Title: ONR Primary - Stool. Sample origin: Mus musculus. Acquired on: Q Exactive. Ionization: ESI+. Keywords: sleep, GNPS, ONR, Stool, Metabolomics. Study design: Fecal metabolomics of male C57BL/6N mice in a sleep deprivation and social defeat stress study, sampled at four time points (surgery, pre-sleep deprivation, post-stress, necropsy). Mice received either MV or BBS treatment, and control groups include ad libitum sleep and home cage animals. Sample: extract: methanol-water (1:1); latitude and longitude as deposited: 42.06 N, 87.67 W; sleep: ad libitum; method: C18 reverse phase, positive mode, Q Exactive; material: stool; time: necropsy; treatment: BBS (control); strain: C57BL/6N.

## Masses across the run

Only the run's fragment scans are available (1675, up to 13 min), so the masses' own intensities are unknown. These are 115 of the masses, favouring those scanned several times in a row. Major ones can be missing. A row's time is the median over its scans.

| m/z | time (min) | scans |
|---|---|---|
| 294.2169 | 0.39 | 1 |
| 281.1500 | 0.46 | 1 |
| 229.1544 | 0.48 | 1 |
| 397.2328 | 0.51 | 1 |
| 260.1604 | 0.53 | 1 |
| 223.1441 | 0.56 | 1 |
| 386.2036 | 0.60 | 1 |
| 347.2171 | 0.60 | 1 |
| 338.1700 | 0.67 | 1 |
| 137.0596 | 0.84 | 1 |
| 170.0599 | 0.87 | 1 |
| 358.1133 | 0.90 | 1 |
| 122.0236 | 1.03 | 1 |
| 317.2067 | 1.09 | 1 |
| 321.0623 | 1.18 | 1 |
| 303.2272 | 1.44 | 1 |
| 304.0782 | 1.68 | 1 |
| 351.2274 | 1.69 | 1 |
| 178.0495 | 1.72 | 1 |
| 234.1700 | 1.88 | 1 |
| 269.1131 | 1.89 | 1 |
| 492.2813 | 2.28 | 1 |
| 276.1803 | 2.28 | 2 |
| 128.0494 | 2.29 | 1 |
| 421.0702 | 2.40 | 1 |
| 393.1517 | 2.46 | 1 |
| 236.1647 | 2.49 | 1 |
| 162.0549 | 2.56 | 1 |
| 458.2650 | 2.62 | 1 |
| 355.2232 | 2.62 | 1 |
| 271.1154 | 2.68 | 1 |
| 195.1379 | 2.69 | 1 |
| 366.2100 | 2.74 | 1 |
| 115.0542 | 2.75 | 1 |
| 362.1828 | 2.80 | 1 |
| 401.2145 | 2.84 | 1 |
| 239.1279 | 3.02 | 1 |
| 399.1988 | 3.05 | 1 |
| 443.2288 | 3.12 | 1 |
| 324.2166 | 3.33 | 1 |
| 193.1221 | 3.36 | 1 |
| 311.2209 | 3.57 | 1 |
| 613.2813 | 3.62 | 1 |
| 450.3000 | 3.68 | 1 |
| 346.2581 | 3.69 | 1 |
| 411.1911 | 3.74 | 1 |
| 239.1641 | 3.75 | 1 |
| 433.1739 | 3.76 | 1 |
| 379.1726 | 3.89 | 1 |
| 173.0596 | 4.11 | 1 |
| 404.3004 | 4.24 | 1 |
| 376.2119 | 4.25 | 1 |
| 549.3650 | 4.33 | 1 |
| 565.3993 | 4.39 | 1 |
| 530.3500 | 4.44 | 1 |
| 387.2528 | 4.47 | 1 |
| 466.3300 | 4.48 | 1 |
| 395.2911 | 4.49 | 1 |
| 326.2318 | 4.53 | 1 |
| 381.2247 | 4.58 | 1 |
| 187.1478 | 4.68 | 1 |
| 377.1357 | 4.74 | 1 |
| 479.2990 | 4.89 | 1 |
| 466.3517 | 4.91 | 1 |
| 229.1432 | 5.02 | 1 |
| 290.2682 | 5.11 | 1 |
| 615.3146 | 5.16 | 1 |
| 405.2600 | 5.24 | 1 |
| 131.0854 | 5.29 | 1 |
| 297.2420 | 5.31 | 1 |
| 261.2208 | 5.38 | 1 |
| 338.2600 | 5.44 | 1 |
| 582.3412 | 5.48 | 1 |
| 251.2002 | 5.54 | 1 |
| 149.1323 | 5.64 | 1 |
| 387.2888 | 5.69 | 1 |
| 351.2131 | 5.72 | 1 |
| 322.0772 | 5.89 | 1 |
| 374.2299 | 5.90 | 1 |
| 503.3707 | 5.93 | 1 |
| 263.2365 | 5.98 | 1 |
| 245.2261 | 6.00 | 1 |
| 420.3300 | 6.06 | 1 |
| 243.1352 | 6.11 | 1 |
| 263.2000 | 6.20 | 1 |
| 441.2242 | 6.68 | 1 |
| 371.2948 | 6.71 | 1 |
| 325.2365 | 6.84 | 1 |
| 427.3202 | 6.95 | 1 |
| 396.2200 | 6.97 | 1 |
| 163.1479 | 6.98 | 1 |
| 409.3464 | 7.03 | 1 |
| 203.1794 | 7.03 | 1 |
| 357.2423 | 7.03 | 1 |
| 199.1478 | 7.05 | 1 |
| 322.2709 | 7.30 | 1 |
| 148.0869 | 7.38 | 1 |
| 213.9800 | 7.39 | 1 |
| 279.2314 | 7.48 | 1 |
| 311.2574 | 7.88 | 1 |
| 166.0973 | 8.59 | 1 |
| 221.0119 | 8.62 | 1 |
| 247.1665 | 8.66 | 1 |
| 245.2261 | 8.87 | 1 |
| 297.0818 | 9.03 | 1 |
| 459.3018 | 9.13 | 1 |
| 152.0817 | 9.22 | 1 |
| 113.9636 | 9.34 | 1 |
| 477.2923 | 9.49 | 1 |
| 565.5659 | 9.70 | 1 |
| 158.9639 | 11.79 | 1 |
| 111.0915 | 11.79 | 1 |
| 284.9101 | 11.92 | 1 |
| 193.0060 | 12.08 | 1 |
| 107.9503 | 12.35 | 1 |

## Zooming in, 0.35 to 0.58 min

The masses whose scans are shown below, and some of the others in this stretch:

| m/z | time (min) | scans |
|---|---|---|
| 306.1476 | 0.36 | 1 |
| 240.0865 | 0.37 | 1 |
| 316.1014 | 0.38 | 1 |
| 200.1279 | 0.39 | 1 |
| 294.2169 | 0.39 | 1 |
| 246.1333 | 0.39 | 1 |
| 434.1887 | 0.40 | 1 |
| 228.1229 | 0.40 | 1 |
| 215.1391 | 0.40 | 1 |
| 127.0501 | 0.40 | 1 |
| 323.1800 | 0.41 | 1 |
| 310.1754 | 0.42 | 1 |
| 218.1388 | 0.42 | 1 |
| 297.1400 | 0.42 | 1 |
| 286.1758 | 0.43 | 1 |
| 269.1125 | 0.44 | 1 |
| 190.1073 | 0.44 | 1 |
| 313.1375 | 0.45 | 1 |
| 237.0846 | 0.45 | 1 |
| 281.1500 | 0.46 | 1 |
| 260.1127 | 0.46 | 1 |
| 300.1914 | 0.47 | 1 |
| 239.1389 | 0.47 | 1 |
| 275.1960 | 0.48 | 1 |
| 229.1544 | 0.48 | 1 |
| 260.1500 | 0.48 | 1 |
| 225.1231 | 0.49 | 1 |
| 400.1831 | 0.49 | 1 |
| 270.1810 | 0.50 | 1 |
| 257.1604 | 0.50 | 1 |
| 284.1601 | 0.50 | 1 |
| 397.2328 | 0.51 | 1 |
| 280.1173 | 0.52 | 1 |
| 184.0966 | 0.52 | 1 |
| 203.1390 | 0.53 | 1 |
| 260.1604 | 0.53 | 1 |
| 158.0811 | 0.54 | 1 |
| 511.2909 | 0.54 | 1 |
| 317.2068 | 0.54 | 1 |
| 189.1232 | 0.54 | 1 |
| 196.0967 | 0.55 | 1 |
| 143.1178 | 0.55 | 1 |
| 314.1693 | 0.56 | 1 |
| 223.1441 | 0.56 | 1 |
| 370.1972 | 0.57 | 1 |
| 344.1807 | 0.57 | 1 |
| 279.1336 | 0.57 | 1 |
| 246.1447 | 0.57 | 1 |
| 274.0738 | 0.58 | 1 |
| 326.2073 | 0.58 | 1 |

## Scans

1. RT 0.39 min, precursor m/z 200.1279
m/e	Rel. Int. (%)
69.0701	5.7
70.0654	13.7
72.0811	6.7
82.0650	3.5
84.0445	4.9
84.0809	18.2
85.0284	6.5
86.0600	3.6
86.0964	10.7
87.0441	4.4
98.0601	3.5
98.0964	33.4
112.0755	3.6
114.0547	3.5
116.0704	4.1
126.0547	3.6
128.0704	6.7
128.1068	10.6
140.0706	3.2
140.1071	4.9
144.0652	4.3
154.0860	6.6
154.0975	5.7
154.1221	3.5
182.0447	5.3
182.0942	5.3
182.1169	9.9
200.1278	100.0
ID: The ion is C10H18NO3+.
Peaks:
  200.1278: C10H18NO3+ (precursor)
  182.1169: C10H16NO2+ (loss of H2O)
  182.0942: C10H14O3+•
  154.1221: C9H16NO+ (loss of CH2O2)
  154.0860: C8H12NO2+ (loss of C2H6O)
  144.0652: C6H10NO3+ (loss of C4H8)
  140.1071: C8H14NO+ (loss of C2H4O2)
  140.0706: C7H10NO2+ (loss of C3H8O)
  128.1068: C7H14NO+ (loss of C3H4O2)
  128.0704: C6H10NO2+ (loss of C4H8O)
  126.0547: C6H8NO2+ (loss of C4H10O)
  116.0704: C5H10NO2+ (loss of C5H8O)
  114.0547: C5H8NO2+ (loss of C5H10O)
  112.0755: C6H10NO+ (loss of C4H8O2)
  98.0964: C6H12N+ (loss of C4H6O3)
  98.0601: C5H8NO+ (loss of C5H10O2)
  87.0441: C4H7O2+ (loss of C6H11NO)
  86.0964: C5H12N+ (loss of C5H6O3)
  86.0600: C4H8NO+ (loss of C6H10O2)
  85.0284: C4H5O2+ (loss of C6H13NO)
  84.0809: C5H10N+ (loss of C5H8O3)
  84.0445: C4H6NO+ (loss of C6H12O2)
  82.0650: C5H8N+ (loss of C5H10O3)
  72.0811: C4H10N+ (loss of C6H8O3)
  70.0654: C4H8N+ (loss of C6H10O3)
  69.0701: C5H9+ (loss of C5H9NO3)

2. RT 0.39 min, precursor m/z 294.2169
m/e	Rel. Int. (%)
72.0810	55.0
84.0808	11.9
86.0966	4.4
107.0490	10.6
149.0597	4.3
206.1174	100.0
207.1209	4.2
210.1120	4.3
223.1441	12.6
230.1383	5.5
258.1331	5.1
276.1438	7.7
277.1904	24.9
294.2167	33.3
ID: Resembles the [M+H]+ spectrum of a known compound (NCCCCNCCCNC(=O)C=Cc1ccccc1, m/z 276.2070); the precursor differs by +H2O. (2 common, 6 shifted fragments) That gives C16H28N3O2+. The link is tentative.
Peaks:
  294.2167: C16H28N3O2+ (precursor)
  277.1904: C16H25N2O2+ (loss of NH3)
  223.1441: C12H19N2O2+ (loss of C4H9N)
  206.1174: C12H16NO2+ (loss of C4H12N2)
  149.0597: C9H9O2+ (loss of C7H19N3)
  72.0810: C4H10N+

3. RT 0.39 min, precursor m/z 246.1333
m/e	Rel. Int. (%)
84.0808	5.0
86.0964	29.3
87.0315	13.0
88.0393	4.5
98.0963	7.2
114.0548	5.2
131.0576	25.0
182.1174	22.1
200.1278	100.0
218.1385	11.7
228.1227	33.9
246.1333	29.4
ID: The ion is C11H20NO5+. Class: Carboxylic acids and derivatives.
Peaks:
  246.1333: C11H20NO5+ (precursor)
  228.1227: C11H18NO4+ (loss of H2O)
  218.1385: C10H20NO4+ (loss of CO)
  200.1278: C10H18NO3+ (loss of CH2O2)
  182.1174: C10H16NO2+ (loss of CH2O2 + H2O)
  114.0548: C5H8NO2+ (loss of C6H12O3)
  98.0963: C6H12N+ (loss of C5H8O5)
  88.0393: C3H6NO2+ (loss of C8H14O3)
  86.0964: C5H12N+ (loss of C6H8O5)
  84.0808: C5H10N+ (loss of C6H10O5)

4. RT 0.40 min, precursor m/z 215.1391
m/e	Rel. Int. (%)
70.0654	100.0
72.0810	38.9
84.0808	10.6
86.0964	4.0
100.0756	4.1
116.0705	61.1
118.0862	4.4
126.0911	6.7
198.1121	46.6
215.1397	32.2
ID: Likely formula C10H18N2O3 ([M+H]+, ion C10H19N2O3+). Class: Carboxylic acids and derivatives.
Structure candidates for C10H18N2O3 [M+H]+, most likely first:
  1-(5-aminopentanoyl)pyrrolidine-2-carboxylic acid, NCCCCC(=O)N1CCCC1C(=O)O (in silico) (0.19)
  not listed (0.81)
Peaks:
  215.1397: C10H19N2O3+ (precursor)
  198.1121: C10H16NO3+ (loss of NH3)
  126.0911: C7H12NO+ (loss of C3H7NO2)
  118.0862: C5H12NO2+ (loss of C5H7NO)
  116.0705: C5H10NO2+ (loss of C5H9NO)
  100.0756: C5H10NO+ (loss of C5H9NO2)
  86.0964: C5H12N+ (loss of C5H7NO3)
  84.0808: C5H10N+ (loss of C5H9NO3)
  72.0810: C4H10N+ (loss of C6H9NO3)
  70.0654: C4H8N+ (loss of C6H11NO3)

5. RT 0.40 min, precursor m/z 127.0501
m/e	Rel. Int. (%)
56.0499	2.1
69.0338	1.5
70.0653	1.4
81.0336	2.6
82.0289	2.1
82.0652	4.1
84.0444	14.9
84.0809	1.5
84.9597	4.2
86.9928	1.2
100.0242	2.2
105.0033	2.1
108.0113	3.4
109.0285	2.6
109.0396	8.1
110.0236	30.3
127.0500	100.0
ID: [M+H]+ of C5H6N2O2. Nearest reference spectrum Thymine, Cc1c[nH]c(=O)[nH]c1=O; the fit is partial, so an isomer is as likely. (Organoheterocyclic compounds > Diazines).
Peaks:
  127.0500: C5H7N2O2+ (precursor)
  110.0236: C5H4NO2+ (loss of NH3)
  109.0396: C5H5N2O+ (loss of H2O)
  84.0444: C4H6NO+ (loss of HNCO)
  82.0289: C4H4NO+ (loss of CH3NO)
  56.0499: C3H6N+ (loss of C2HNO2)

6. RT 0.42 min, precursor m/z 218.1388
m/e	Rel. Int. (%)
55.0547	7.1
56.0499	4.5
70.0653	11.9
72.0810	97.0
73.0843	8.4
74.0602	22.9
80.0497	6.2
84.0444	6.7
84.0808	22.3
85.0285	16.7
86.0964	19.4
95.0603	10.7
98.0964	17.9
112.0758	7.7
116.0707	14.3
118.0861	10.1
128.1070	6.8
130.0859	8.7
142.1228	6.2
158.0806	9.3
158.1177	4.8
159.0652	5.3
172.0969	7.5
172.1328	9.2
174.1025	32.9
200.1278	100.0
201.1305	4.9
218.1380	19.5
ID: The ion is C10H20NO4+. Class: Carboxylic acids and derivatives.
Peaks:
  218.1380: C10H20NO4+ (precursor)
  200.1278: C10H18NO3+ (loss of H2O)
  172.1328: C9H18NO2+ (loss of CH2O2)
  172.0969: C8H14NO3+ (loss of C2H6O)
  159.0652: C7H11O4+ (loss of C3H9N)
  158.1177: C8H16NO2+ (loss of C2H4O2)
  158.0806: C7H12NO3+ (loss of C3H8O)
  142.1228: C8H16NO+ (loss of C2H4O3)
  130.0859: C6H12NO2+ (loss of C4H8O2)
  128.1070: C7H14NO+ (loss of C3H6O3)
  118.0861: C5H12NO2+ (loss of C5H8O2)
  116.0707: C5H10NO2+ (loss of C5H10O2)
  112.0758: C6H10NO+ (loss of C4H10O3)
  98.0964: C6H12N+ (loss of C4H8O4)
  86.0964: C5H12N+ (loss of C5H8O4)
  85.0285: C4H5O2+ (loss of C6H15NO2)
  84.0808: C5H10N+ (loss of C5H10O4)
  84.0444: C4H6NO+ (loss of C6H14O3)
  80.0497: C5H6N+
  74.0602: C3H8NO+ (loss of C7H12O3)
  72.0810: C4H10N+ (loss of C6H10O4)
  70.0653: C4H8N+ (loss of C6H12O4)
  56.0499: C3H6N+ (loss of C7H14O4)
  55.0547: C4H7+ (loss of C6H13NO4)

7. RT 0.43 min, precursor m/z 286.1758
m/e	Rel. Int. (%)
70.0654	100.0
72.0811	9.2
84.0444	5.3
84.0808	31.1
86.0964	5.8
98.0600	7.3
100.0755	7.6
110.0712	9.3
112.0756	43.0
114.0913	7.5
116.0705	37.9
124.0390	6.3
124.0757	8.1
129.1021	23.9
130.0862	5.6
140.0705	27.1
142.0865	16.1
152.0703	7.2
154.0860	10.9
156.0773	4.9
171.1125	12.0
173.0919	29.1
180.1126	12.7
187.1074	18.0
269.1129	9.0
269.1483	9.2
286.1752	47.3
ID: Likely formula C13H23N3O4 ([M+H]+, ion C13H24N3O4+). Class: Carboxylic acids and derivatives.
Structure candidates for C13H23N3O4 [M+H]+, most likely first:
  NCCCCCC(=O)NCC(=O)N1CCCC1C(=O)O (0.17)
  CC(=O)NC(CCCCN)C(=O)N1CCCC1C(=O)O (in silico) (0.07)
  not listed (0.76)
Peaks:
  286.1752: C13H24N3O4+ (precursor)
  269.1483: C13H21N2O4+ (loss of NH3)
  187.1074: C8H15N2O3+ (loss of C5H9NO)
  180.1126: C9H14N3O+ (loss of C4H10O3)
  173.0919: C7H13N2O3+ (loss of C6H11NO)
  171.1125: C8H15N2O2+ (loss of C5H9NO2)
  156.0773: C6H10N3O2+ (loss of C7H14O2)
  154.0860: C8H12NO2+ (loss of C5H12N2O2)
  152.0703: C8H10NO2+ (loss of C5H14N2O2)
  142.0865: C7H12NO2+ (loss of C6H12N2O2)
  140.0705: C7H10NO2+ (loss of C6H14N2O2)
  130.0862: C6H12NO2+ (loss of C7H12N2O2)
  129.1021: C6H13N2O+ (loss of C7H11NO3)
  124.0757: C7H10NO+ (loss of C6H14N2O3)
  124.0390: C6H6NO2+ (loss of C7H18N2O2)
  116.0705: C5H10NO2+ (loss of C8H14N2O2)
  114.0913: C6H12NO+ (loss of C7H12N2O3)
  112.0756: C6H10NO+ (loss of C7H14N2O3)
  110.0712: C5H8N3+ (loss of C8H16O4)
  100.0755: C5H10NO+ (loss of C8H14N2O3)
  98.0600: C5H8NO+ (loss of C8H16N2O3)
  86.0964: C5H12N+
  84.0808: C5H10N+
  84.0444: C4H6NO+
  72.0811: C4H10N+
  70.0654: C4H8N+

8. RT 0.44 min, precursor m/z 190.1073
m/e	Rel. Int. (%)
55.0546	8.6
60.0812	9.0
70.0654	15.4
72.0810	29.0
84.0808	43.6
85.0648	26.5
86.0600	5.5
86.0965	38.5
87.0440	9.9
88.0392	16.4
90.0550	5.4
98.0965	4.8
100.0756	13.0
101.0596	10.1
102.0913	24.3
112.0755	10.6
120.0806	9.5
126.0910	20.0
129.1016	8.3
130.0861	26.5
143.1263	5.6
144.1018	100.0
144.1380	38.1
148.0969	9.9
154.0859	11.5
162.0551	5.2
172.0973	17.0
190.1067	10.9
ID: The ion is C8H16NO4+. Class: Carboxylic acids and derivatives.
Peaks:
  190.1067: C8H16NO4+ (precursor)
  172.0973: C8H14NO3+ (loss of H2O)
  154.0859: C8H12NO2+ (loss of 2 H2O)
  148.0969: C6H14NO3+ (loss of C2H2O)
  144.1018: C7H14NO2+ (loss of CH2O2)
  130.0861: C6H12NO2+ (loss of C2H4O2)
  126.0910: C7H12NO+ (loss of CH2O2 + H2O)
  112.0755: C6H10NO+ (loss of C2H6O3)
  102.0913: C5H12NO+ (loss of C3H4O3)
  101.0596: C5H9O2+ (loss of C3H7NO2)
  100.0756: C5H10NO+ (loss of C3H6O3)
  98.0965: C6H12N+ (loss of C2H4O4)
  90.0550: C3H8NO2+ (loss of C5H8O2)
  88.0392: C3H6NO2+ (loss of C5H10O2)
  87.0440: C4H7O2+ (loss of C4H9NO2)
  86.0965: C5H12N+ (loss of C3H4O4)
  86.0600: C4H8NO+ (loss of C4H8O3)
  85.0648: C5H9O+ (loss of C3H7NO3)
  84.0808: C5H10N+ (loss of C3H6O4)
  72.0810: C4H10N+ (loss of C4H6O4)
  70.0654: C4H8N+ (loss of C4H8O4)
  60.0812: C3H10N+ (loss of C5H6O4)
  55.0546: C4H7+ (loss of C4H9NO4)

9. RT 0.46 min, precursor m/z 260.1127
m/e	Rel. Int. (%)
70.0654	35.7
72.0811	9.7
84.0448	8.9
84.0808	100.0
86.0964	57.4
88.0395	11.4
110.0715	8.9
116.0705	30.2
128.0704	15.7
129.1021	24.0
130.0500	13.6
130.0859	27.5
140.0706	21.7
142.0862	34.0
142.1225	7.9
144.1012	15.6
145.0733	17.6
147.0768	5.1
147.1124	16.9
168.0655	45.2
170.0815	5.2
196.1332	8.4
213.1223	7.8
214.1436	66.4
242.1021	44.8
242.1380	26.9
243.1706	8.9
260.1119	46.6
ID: Likely formula C11H17NO6 ([M+H]+, ion C11H18NO6+). Class: Carboxylic acids and derivatives.
Peaks:
  260.1119: C11H18NO6+ (precursor)
  242.1021: C11H16NO5+ (loss of H2O)
  170.0815: C8H12NO3+ (loss of C3H6O3)
  168.0655: C8H10NO3+ (loss of C3H8O3)
  144.1012: C7H14NO2+ (loss of C4H4O4)
  142.1225: C8H16NO+ (loss of C3H2O5)
  142.0862: C7H12NO2+ (loss of C4H6O4)
  140.0706: C7H10NO2+ (loss of C4H8O4)
  130.0859: C6H12NO2+ (loss of C5H6O4)
  130.0500: C5H8NO3+ (loss of C6H10O3)
  128.0704: C6H10NO2+ (loss of C5H8O4)
  116.0705: C5H10NO2+ (loss of C6H8O4)
  88.0395: C3H6NO2+ (loss of C8H12O4)
  86.0964: C5H12N+ (loss of C6H6O6)
  84.0808: C5H10N+ (loss of C6H8O6)
  84.0448: C4H6NO+ (loss of C7H12O5)
  72.0811: C4H10N+ (loss of C7H8O6)
  70.0654: C4H8N+ (loss of C7H10O6)

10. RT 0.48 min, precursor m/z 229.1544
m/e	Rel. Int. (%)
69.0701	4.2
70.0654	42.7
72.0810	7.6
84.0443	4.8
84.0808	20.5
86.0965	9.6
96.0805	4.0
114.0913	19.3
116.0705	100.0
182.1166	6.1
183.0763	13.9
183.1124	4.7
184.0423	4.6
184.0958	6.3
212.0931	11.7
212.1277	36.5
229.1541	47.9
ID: Likely formula C11H20N2O3 ([M+H]+, ion C11H21N2O3+). Class: Carboxylic acids and derivatives.
Structure candidates for C11H20N2O3 [M+H]+, most likely first:
  1-(6-aminohexanoyl)pyrrolidine-2-carboxylic acid, NCCCCCC(=O)N1CCCC1C(=O)O (in silico) (0.19)
  not listed (0.81)
Peaks:
  229.1541: C11H21N2O3+ (precursor)
  212.1277: C11H18NO3+ (loss of NH3)
  184.0958: C9H14NO3+ (loss of C2H7N)
  183.1124: C9H15N2O2+ (loss of C2H6O)
  182.1166: C10H16NO2+ (loss of CH5NO)
  116.0705: C5H10NO2+ (loss of C6H11NO)
  114.0913: C6H12NO+ (loss of C5H9NO2)
  96.0805: C6H10N+ (loss of C5H11NO3)
  86.0965: C5H12N+ (loss of C6H9NO3)
  84.0808: C5H10N+ (loss of C6H11NO3)
  84.0443: C4H6NO+ (loss of C7H15NO2)
  72.0810: C4H10N+ (loss of C7H11NO3)
  70.0654: C4H8N+ (loss of C7H13NO3)
  69.0701: C5H9+ (loss of C6H12N2O3)

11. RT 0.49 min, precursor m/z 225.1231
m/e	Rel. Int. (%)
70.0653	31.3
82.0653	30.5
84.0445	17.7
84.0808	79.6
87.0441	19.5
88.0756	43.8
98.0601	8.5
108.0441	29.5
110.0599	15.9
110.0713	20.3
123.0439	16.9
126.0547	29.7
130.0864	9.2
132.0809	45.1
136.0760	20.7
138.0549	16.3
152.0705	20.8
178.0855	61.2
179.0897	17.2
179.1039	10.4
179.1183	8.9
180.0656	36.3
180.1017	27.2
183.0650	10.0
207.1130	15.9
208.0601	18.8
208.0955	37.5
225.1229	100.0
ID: The ion is C11H17N2O3+.
Peaks:
  225.1229: C11H17N2O3+ (precursor)
  207.1130: C11H15N2O2+ (loss of H2O)
  180.1017: C10H14NO2+ (loss of CH3NO)
  180.0656: C9H10NO3+ (loss of C2H7N)
  179.1183: C10H15N2O+ (loss of CH2O2)
  178.0855: C10H12NO2+ (loss of CH5NO)
  152.0705: C8H10NO2+ (loss of C3H7NO)
  138.0549: C7H8NO2+ (loss of C4H9NO)
  136.0760: C8H10NO+ (loss of C3H7NO2)
  132.0809: C9H10N+ (loss of C2H7NO3)
  130.0864: C6H12NO2+ (loss of C5H5NO)
  126.0547: C6H8NO2+ (loss of C5H9NO)
  123.0439: C7H7O2+ (loss of C4H10N2O)
  110.0599: C6H8NO+ (loss of C5H9NO2)
  108.0441: C6H6NO+ (loss of C5H11NO2)
  98.0601: C5H8NO+ (loss of C6H9NO2)
  88.0756: C4H10NO+ (loss of C7H7NO2)
  87.0441: C4H7O2+ (loss of C7H10N2O)
  84.0808: C5H10N+ (loss of C6H7NO3)
  84.0445: C4H6NO+ (loss of C7H11NO2)
  82.0653: C5H8N+ (loss of C6H9NO3)
  70.0653: C4H8N+ (loss of C7H9NO3)

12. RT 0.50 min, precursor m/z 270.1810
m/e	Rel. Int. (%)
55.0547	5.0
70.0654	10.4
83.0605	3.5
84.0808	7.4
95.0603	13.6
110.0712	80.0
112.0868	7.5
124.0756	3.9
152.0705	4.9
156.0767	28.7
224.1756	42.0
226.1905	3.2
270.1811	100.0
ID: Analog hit: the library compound | CCCCCCCCC(=O)NC(Cc1c[nH]cn1)C(=O)O | [M+H]+ | delta -26.0157 | -C2H2. 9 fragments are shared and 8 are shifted. Likely C13H23N3O3, observed as [M+H]+. Probably C2H2 fewer; the site is not known. The link is tentative.
Peaks:
  270.1811: C13H24N3O3+ (precursor)
  226.1905: C12H24N3O+ (loss of CO2)
  224.1756: C12H22N3O+ (loss of CH2O2)
  156.0767: C6H10N3O2+ (loss of C7H14O)
  112.0868: C5H10N3+ (loss of C8H14O3)
  110.0712: C5H8N3+ (loss of C8H16O3)
  95.0603: C5H7N2+ (loss of C8H17NO3)
  84.0808: C5H10N+ (loss of C8H14N2O3)
  83.0605: C4H7N2+ (loss of C9H17NO3)
  70.0654: C4H8N+
  55.0547: C4H7+

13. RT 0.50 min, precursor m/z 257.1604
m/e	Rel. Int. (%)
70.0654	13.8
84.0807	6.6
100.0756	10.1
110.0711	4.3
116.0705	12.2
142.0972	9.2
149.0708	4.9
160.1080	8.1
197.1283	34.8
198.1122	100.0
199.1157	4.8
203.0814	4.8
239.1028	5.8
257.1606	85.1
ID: Likely formula C11H20N4O3 ([M+H]+, ion C11H21N4O3+). Class: Carboxylic acids and derivatives.
Structure candidates for C11H20N4O3 [M+H]+, most likely first:
  N=C(N)NCCCCC(=O)N1CCCC1C(=O)O (in silico) (0.20)
  not listed (0.80)
Peaks:
  257.1606: C11H21N4O3+ (precursor)
  198.1122: C10H16NO3+ (loss of CH5N3)
  197.1283: C10H17N2O2+ (loss of CH4N2O)
  160.1080: C6H14N3O2+ (loss of C5H7NO)
  149.0708: C8H9N2O+
  142.0972: C6H12N3O+ (loss of C5H9NO2)
  116.0705: C5H10NO2+ (loss of C6H11N3O)
  110.0711: C5H8N3+ (loss of C6H13NO3)
  100.0756: C5H10NO+ (loss of C6H11N3O2)
  84.0807: C5H10N+ (loss of C6H11N3O3)
  70.0654: C4H8N+ (loss of C7H13N3O3)

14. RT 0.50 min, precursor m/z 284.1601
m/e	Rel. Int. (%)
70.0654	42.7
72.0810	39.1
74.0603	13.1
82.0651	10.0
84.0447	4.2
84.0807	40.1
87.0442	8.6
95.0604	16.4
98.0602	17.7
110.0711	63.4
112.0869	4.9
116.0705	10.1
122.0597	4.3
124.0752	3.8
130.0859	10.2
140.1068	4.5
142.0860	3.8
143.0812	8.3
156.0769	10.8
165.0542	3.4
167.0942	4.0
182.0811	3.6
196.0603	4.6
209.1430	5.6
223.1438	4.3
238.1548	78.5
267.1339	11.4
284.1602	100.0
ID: The ion is C13H22N3O4+.
Peaks:
  284.1602: C13H22N3O4+ (precursor)
  267.1339: C13H19N2O4+ (loss of NH3)
  238.1548: C12H20N3O2+ (loss of CH2O2)
  223.1438: C12H19N2O2+ (loss of CH3NO2)
  196.0603: C9H10NO4+ (loss of C4H12N2)
  182.0811: C9H12NO3+ (loss of C4H10N2O)
  165.0542: C9H9O3+ (loss of C4H13N3O)
  156.0769: C6H10N3O2+ (loss of C7H12O2)
  143.0812: C6H11N2O2+ (loss of C7H11NO2)
  142.0860: C7H12NO2+ (loss of C6H10N2O2)
  140.1068: C8H14NO+ (loss of C5H8N2O3)
  130.0859: C6H12NO2+ (loss of C7H10N2O2)
  124.0752: C7H10NO+ (loss of C6H12N2O3)
  122.0597: C7H8NO+ (loss of C6H14N2O3)
  116.0705: C5H10NO2+ (loss of C8H12N2O2)
  112.0869: C5H10N3+ (loss of C8H12O4)
  110.0711: C5H8N3+ (loss of C8H14O4)
  98.0602: C5H8NO+ (loss of C8H14N2O3)
  95.0604: C5H7N2+ (loss of C8H15NO4)
  87.0442: C4H7O2+ (loss of C9H15N3O2)
  84.0807: C5H10N+
  84.0447: C4H6NO+
  82.0651: C5H8N+
  74.0603: C3H8NO+
  72.0810: C4H10N+
  70.0654: C4H8N+

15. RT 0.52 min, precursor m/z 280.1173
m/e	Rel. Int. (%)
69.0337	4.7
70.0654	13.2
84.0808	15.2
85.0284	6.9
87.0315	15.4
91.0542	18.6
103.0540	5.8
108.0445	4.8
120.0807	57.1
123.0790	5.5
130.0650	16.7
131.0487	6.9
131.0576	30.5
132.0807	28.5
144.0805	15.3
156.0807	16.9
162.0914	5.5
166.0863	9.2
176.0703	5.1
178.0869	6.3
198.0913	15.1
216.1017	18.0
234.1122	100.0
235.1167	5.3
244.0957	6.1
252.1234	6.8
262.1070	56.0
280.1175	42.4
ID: The ion is C14H18NO5+. Class: Carboxylic acids and derivatives.
Structure candidates for C14H19NO6 [M+H-H2O]+, most likely first:
  O=C(O)C(Cc1ccccc1)NCC(=O)C(O)C(O)CO (0.27)
  O=C(O)C(Cc1ccccc1)NCC1(O)OCC(O)C1O (0.11)
  not listed (0.62)
Peaks:
  280.1175: C14H18NO5+ (precursor)
  262.1070: C14H16NO4+ (loss of H2O)
  252.1234: C13H18NO4+ (loss of CO)
  244.0957: C14H14NO3+ (loss of 2 H2O)
  234.1122: C13H16NO3+ (loss of CH2O2)
  216.1017: C13H14NO2+ (loss of CH2O2 + H2O)
  198.0913: C13H12NO+
  178.0869: C10H12NO2+ (loss of C4H6O3)
  176.0703: C10H10NO2+ (loss of C4H8O3)
  166.0863: C9H12NO2+ (loss of C5H6O3)
  162.0914: C10H12NO+ (loss of C4H6O4)
  156.0807: C11H10N+ (loss of C3H8O5)
  144.0805: C10H10N+ (loss of C4H8O5)
  132.0807: C9H10N+ (loss of C5H8O5)
  131.0487: C9H7O+ (loss of C5H11NO4)
  130.0650: C9H8N+ (loss of C5H10O5)
  120.0807: C8H10N+ (loss of C6H8O5)
  108.0445: C6H6NO+ (loss of C8H12O4)
  103.0540: C8H7+ (loss of C6H11NO5)
  91.0542: C7H7+ (loss of C7H11NO5)
  85.0284: C4H5O2+ (loss of C10H13NO3)
  84.0808: C5H10N+ (loss of C9H8O5)
  70.0654: C4H8N+
  69.0337: C4H5O+

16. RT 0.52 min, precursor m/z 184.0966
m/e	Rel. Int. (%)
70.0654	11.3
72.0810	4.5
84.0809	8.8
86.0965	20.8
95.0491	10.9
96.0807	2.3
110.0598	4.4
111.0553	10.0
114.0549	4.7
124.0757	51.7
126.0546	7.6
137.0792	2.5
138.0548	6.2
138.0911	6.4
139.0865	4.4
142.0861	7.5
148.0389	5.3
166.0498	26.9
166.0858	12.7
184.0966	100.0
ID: The ion is C9H14NO3+.
Structure candidates for C9H15NO4 [M+H-H2O]+, most likely first:
  CC(=CC(=O)NCCC(=O)O)CCO (in silico) (0.12)
  not listed (0.88)
Peaks:
  184.0966: C9H14NO3+ (precursor)
  166.0858: C9H12NO2+ (loss of H2O)
  142.0861: C7H12NO2+ (loss of C2H2O)
  138.0911: C8H12NO+ (loss of CH2O2)
  138.0548: C7H8NO2+ (loss of C2H6O)
  126.0546: C6H8NO2+ (loss of C3H6O)
  124.0757: C7H10NO+ (loss of C2H4O2)
  114.0549: C5H8NO2+ (loss of C4H6O)
  110.0598: C6H8NO+ (loss of C3H6O2)
  96.0807: C6H10N+ (loss of C3H4O3)
  95.0491: C6H7O+ (loss of C3H7NO2)
  86.0965: C5H12N+ (loss of C4H2O3)
  84.0809: C5H10N+ (loss of C4H4O3)
  72.0810: C4H10N+ (loss of C5H4O3)
  70.0654: C4H8N+ (loss of C5H6O3)

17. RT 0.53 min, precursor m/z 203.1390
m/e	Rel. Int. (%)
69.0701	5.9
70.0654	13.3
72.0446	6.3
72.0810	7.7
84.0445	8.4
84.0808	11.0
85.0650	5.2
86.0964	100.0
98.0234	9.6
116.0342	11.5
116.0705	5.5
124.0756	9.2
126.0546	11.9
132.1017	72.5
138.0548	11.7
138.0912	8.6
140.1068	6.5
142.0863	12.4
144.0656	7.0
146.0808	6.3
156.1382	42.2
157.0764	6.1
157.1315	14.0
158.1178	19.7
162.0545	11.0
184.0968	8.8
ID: Likely formula C9H18N2O3 ([M+H]+, ion C9H19N2O3+). Class: Carboxylic acids and derivatives.
Structure candidates for C9H18N2O3 [M+H]+, most likely first:
  Ala-Leu, CC(C)CC(NC(=O)C(C)N)C(=O)O (0.06)
  2-(3-aminopropanoylamino)-3-methylpentanoic acid, CCC(C)C(NC(=O)CCN)C(=O)O (0.05)
  Ala-Ile, CCC(C)C(NC(=O)C(C)N)C(=O)O (0.04)
  not listed (0.85)
Peaks:
  158.1178: C8H16NO2+ (loss of CH3NO)
  146.0808: C6H12NO3+ (loss of C3H7N)
  144.0656: C6H10NO3+ (loss of C3H9N)
  142.0863: C7H12NO2+ (loss of C2H7NO)
  140.1068: C8H14NO+ (loss of CH5NO2)
  138.0912: C8H12NO+
  132.1017: C6H14NO2+ (loss of C3H5NO)
  126.0546: C6H8NO2+
  124.0756: C7H10NO+
  116.0705: C5H10NO2+ (loss of C4H9NO)
  116.0342: C4H6NO3+ (loss of C5H13N)
  98.0234: C4H4NO2+
  86.0964: C5H12N+ (loss of C4H7NO3)
  85.0650: C5H9O+ (loss of C4H10N2O2)
  84.0808: C5H10N+ (loss of C4H9NO3)
  84.0445: C4H6NO+ (loss of C5H13NO2)
  72.0810: C4H10N+ (loss of C5H9NO3)
  72.0446: C3H6NO+ (loss of C6H13NO2)
  70.0654: C4H8N+ (loss of C5H11NO3)
  69.0701: C5H9+ (loss of C4H10N2O3)

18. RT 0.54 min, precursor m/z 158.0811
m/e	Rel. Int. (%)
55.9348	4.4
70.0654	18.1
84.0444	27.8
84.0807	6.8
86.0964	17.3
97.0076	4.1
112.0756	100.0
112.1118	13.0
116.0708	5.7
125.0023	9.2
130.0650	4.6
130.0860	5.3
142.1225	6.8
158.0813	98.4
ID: The ion is C7H12NO3+. Class: Carboxylic acids and derivatives.
Structure candidates, most likely first:
  2-(ethylamino)pentanedioic acid, CCNC(CCC(=O)O)C(=O)O as [M+H-H2O]+ (0.10)
  1-ethyl-5-oxopyrrolidine-2-carboxylic acid, CCN1C(=O)CCC1C(=O)O as [M+H]+ (0.06)
  not listed (0.84)
Peaks:
  158.0813: C7H12NO3+ (precursor)
  130.0860: C6H12NO2+ (loss of CO)
  116.0708: C5H10NO2+ (loss of C2H2O)
  112.0756: C6H10NO+ (loss of CH2O2)
  86.0964: C5H12N+ (loss of C2O3)
  84.0807: C5H10N+ (loss of C2H2O3)
  84.0444: C4H6NO+ (loss of C3H6O2)
  70.0654: C4H8N+ (loss of C3H4O3)

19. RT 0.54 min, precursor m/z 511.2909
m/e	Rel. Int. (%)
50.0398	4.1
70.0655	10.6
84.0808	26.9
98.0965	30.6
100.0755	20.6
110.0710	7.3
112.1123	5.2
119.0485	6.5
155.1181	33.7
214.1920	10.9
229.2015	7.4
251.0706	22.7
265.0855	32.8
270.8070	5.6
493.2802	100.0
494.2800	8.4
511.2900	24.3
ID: Likely formula C28H38N4O5 ([M+H]+, ion C28H39N4O5+).
Peaks:
  511.2900: C28H39N4O5+ (precursor)
  493.2802: C28H37N4O4+ (loss of H2O)
  265.0855: C17H13O3+
  251.0706: C16H11O3+
  229.2015: C11H25N4O+
  214.1920: C11H24N3O+
  155.1181: C8H15N2O+
  119.0485: C8H7O+
  112.1123: C7H14N+
  110.0710: C5H8N3+
  100.0755: C5H10NO+
  98.0965: C6H12N+
  84.0808: C5H10N+
  70.0655: C4H8N+

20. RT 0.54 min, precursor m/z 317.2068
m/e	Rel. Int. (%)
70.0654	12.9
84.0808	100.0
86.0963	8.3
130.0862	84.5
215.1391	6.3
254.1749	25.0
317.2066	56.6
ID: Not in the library, but it fragments like Lys-C8:0 (CCCCCCCC(=O)NC(CCCCN)C(=O)O) offset by +43.9898 = +CO2. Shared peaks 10, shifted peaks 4. Ion C15H29N2O5+, neutral C15H28N2O5. Reads as a carboxyl group added. Treat the relationship as a lead only.
Peaks:
  317.2066: C15H29N2O5+ (precursor)
  254.1749: C14H24NO3+ (loss of CH5NO2)
  130.0862: C6H12NO2+ (loss of C9H17NO3)
  86.0963: C5H12N+
  84.0808: C5H10N+
  70.0654: C4H8N+

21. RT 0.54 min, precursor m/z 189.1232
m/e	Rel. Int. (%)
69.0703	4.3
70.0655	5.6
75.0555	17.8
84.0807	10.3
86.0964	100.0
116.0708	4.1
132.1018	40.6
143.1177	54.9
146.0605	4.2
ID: Likely formula C8H16N2O3 ([M+H]+, ion C8H17N2O3+). Class: Carboxylic acids and derivatives.
Structure candidates for C8H16N2O3 [M+H]+, most likely first:
  Gly-Ile, CCC(C)C(NC(=O)CN)C(=O)O (0.15)
  Gly-Leu, CC(C)CC(NC(=O)CN)C(=O)O (0.12)
  not listed (0.73)
Peaks:
  143.1177: C7H15N2O+ (loss of CH2O2)
  132.1018: C6H14NO2+ (loss of C2H3NO)
  116.0708: C5H10NO2+ (loss of C3H7NO)
  86.0964: C5H12N+ (loss of C3H5NO3)
  84.0807: C5H10N+ (loss of C3H7NO3)
  75.0555: C2H7N2O+ (loss of C6H10O2)
  70.0655: C4H8N+ (loss of C4H9NO3)
  69.0703: C5H9+ (loss of C3H8N2O3)

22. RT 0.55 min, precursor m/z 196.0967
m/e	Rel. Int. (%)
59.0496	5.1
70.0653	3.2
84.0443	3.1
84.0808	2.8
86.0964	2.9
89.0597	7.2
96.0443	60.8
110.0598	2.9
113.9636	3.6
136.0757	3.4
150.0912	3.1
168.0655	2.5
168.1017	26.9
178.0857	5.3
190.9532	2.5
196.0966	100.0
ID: The ion is C10H14NO3+.
Peaks:
  196.0966: C10H14NO3+ (precursor)
  178.0857: C10H12NO2+ (loss of H2O)
  168.1017: C9H14NO2+ (loss of CO)
  168.0655: C8H10NO3+ (loss of C2H4)
  150.0912: C9H12NO+ (loss of CH2O2)
  136.0757: C8H10NO+ (loss of C2H4O2)
  110.0598: C6H8NO+ (loss of C4H6O2)
  96.0443: C5H6NO+ (loss of C5H8O2)
  89.0597: C4H9O2+ (loss of C6H5NO)
  84.0808: C5H10N+ (loss of C5H4O3)
  84.0443: C4H6NO+ (loss of C6H8O2)
  70.0653: C4H8N+ (loss of C6H6O3)
  59.0496: C3H7O+ (loss of C7H7NO2)

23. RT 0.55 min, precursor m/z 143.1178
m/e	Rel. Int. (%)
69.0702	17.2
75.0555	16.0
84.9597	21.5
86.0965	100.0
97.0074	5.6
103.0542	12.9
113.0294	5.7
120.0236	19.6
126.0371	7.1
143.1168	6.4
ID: Likely formula C7H14N2O ([M+H]+, ion C7H15N2O+). Class: Carboxylic acids and derivatives.
Peaks:
  143.1168: C7H15N2O+ (precursor)
  86.0965: C5H12N+ (loss of C2H3NO)
  75.0555: C2H7N2O+ (loss of C5H8)
  69.0702: C5H9+ (loss of C2H6N2O)

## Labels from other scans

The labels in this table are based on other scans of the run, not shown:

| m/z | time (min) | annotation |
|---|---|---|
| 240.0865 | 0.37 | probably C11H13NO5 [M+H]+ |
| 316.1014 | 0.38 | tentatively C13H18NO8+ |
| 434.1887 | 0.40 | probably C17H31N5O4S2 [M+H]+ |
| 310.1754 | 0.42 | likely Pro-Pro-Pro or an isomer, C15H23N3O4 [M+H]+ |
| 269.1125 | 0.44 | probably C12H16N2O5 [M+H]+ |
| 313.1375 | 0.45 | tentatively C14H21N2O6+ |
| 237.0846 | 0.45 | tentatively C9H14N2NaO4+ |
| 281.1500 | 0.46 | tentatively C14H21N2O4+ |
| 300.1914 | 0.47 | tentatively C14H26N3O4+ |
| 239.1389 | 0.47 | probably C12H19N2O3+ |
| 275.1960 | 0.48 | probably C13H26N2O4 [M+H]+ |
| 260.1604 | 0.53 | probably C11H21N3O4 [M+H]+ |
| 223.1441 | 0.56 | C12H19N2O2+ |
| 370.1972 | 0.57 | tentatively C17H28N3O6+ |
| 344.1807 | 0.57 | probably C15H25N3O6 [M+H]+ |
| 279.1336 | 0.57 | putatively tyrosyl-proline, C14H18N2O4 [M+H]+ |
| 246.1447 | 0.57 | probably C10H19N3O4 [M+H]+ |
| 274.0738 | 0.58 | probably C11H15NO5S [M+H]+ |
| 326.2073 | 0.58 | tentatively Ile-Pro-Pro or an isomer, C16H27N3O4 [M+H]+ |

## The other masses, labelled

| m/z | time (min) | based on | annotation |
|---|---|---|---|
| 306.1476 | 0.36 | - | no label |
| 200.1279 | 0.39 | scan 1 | C10H18NO3+ |
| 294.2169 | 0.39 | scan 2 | C16H28N3O2+ |
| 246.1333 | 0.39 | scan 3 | C11H20NO5+ |
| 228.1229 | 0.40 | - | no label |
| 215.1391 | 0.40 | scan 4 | probably C10H18N2O3 [M+H]+ |
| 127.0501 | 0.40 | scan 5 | tentatively Thymine or an isomer, C5H6N2O2 [M+H]+ |
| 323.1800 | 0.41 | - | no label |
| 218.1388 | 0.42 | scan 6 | C10H20NO4+ |
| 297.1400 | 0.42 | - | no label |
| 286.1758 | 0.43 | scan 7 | probably C13H23N3O4 [M+H]+ |
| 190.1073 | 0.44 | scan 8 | C8H16NO4+ |
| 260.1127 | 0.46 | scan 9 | probably C11H17NO6 [M+H]+ |
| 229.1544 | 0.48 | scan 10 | probably C11H20N2O3 [M+H]+ |
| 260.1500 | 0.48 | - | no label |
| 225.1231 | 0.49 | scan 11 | C11H17N2O3+ |
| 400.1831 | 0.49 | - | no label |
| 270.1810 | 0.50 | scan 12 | probably C13H23N3O3 [M+H]+ |
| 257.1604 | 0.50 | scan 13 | probably C11H20N4O3 [M+H]+ |
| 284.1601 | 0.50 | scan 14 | C13H22N3O4+ |
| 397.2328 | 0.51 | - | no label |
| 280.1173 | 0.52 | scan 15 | C14H18NO5+ |
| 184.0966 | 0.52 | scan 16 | C9H14NO3+ |
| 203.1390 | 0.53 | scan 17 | probably C9H18N2O3 [M+H]+ |
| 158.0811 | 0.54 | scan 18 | C7H12NO3+ |
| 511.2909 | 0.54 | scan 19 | probably C28H38N4O5 [M+H]+ |
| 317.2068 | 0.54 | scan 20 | C15H29N2O5+ |
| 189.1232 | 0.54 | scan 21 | probably C8H16N2O3 [M+H]+ |
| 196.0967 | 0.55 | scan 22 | C10H14NO3+ |
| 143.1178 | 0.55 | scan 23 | probably C7H14N2O [M+H]+ |
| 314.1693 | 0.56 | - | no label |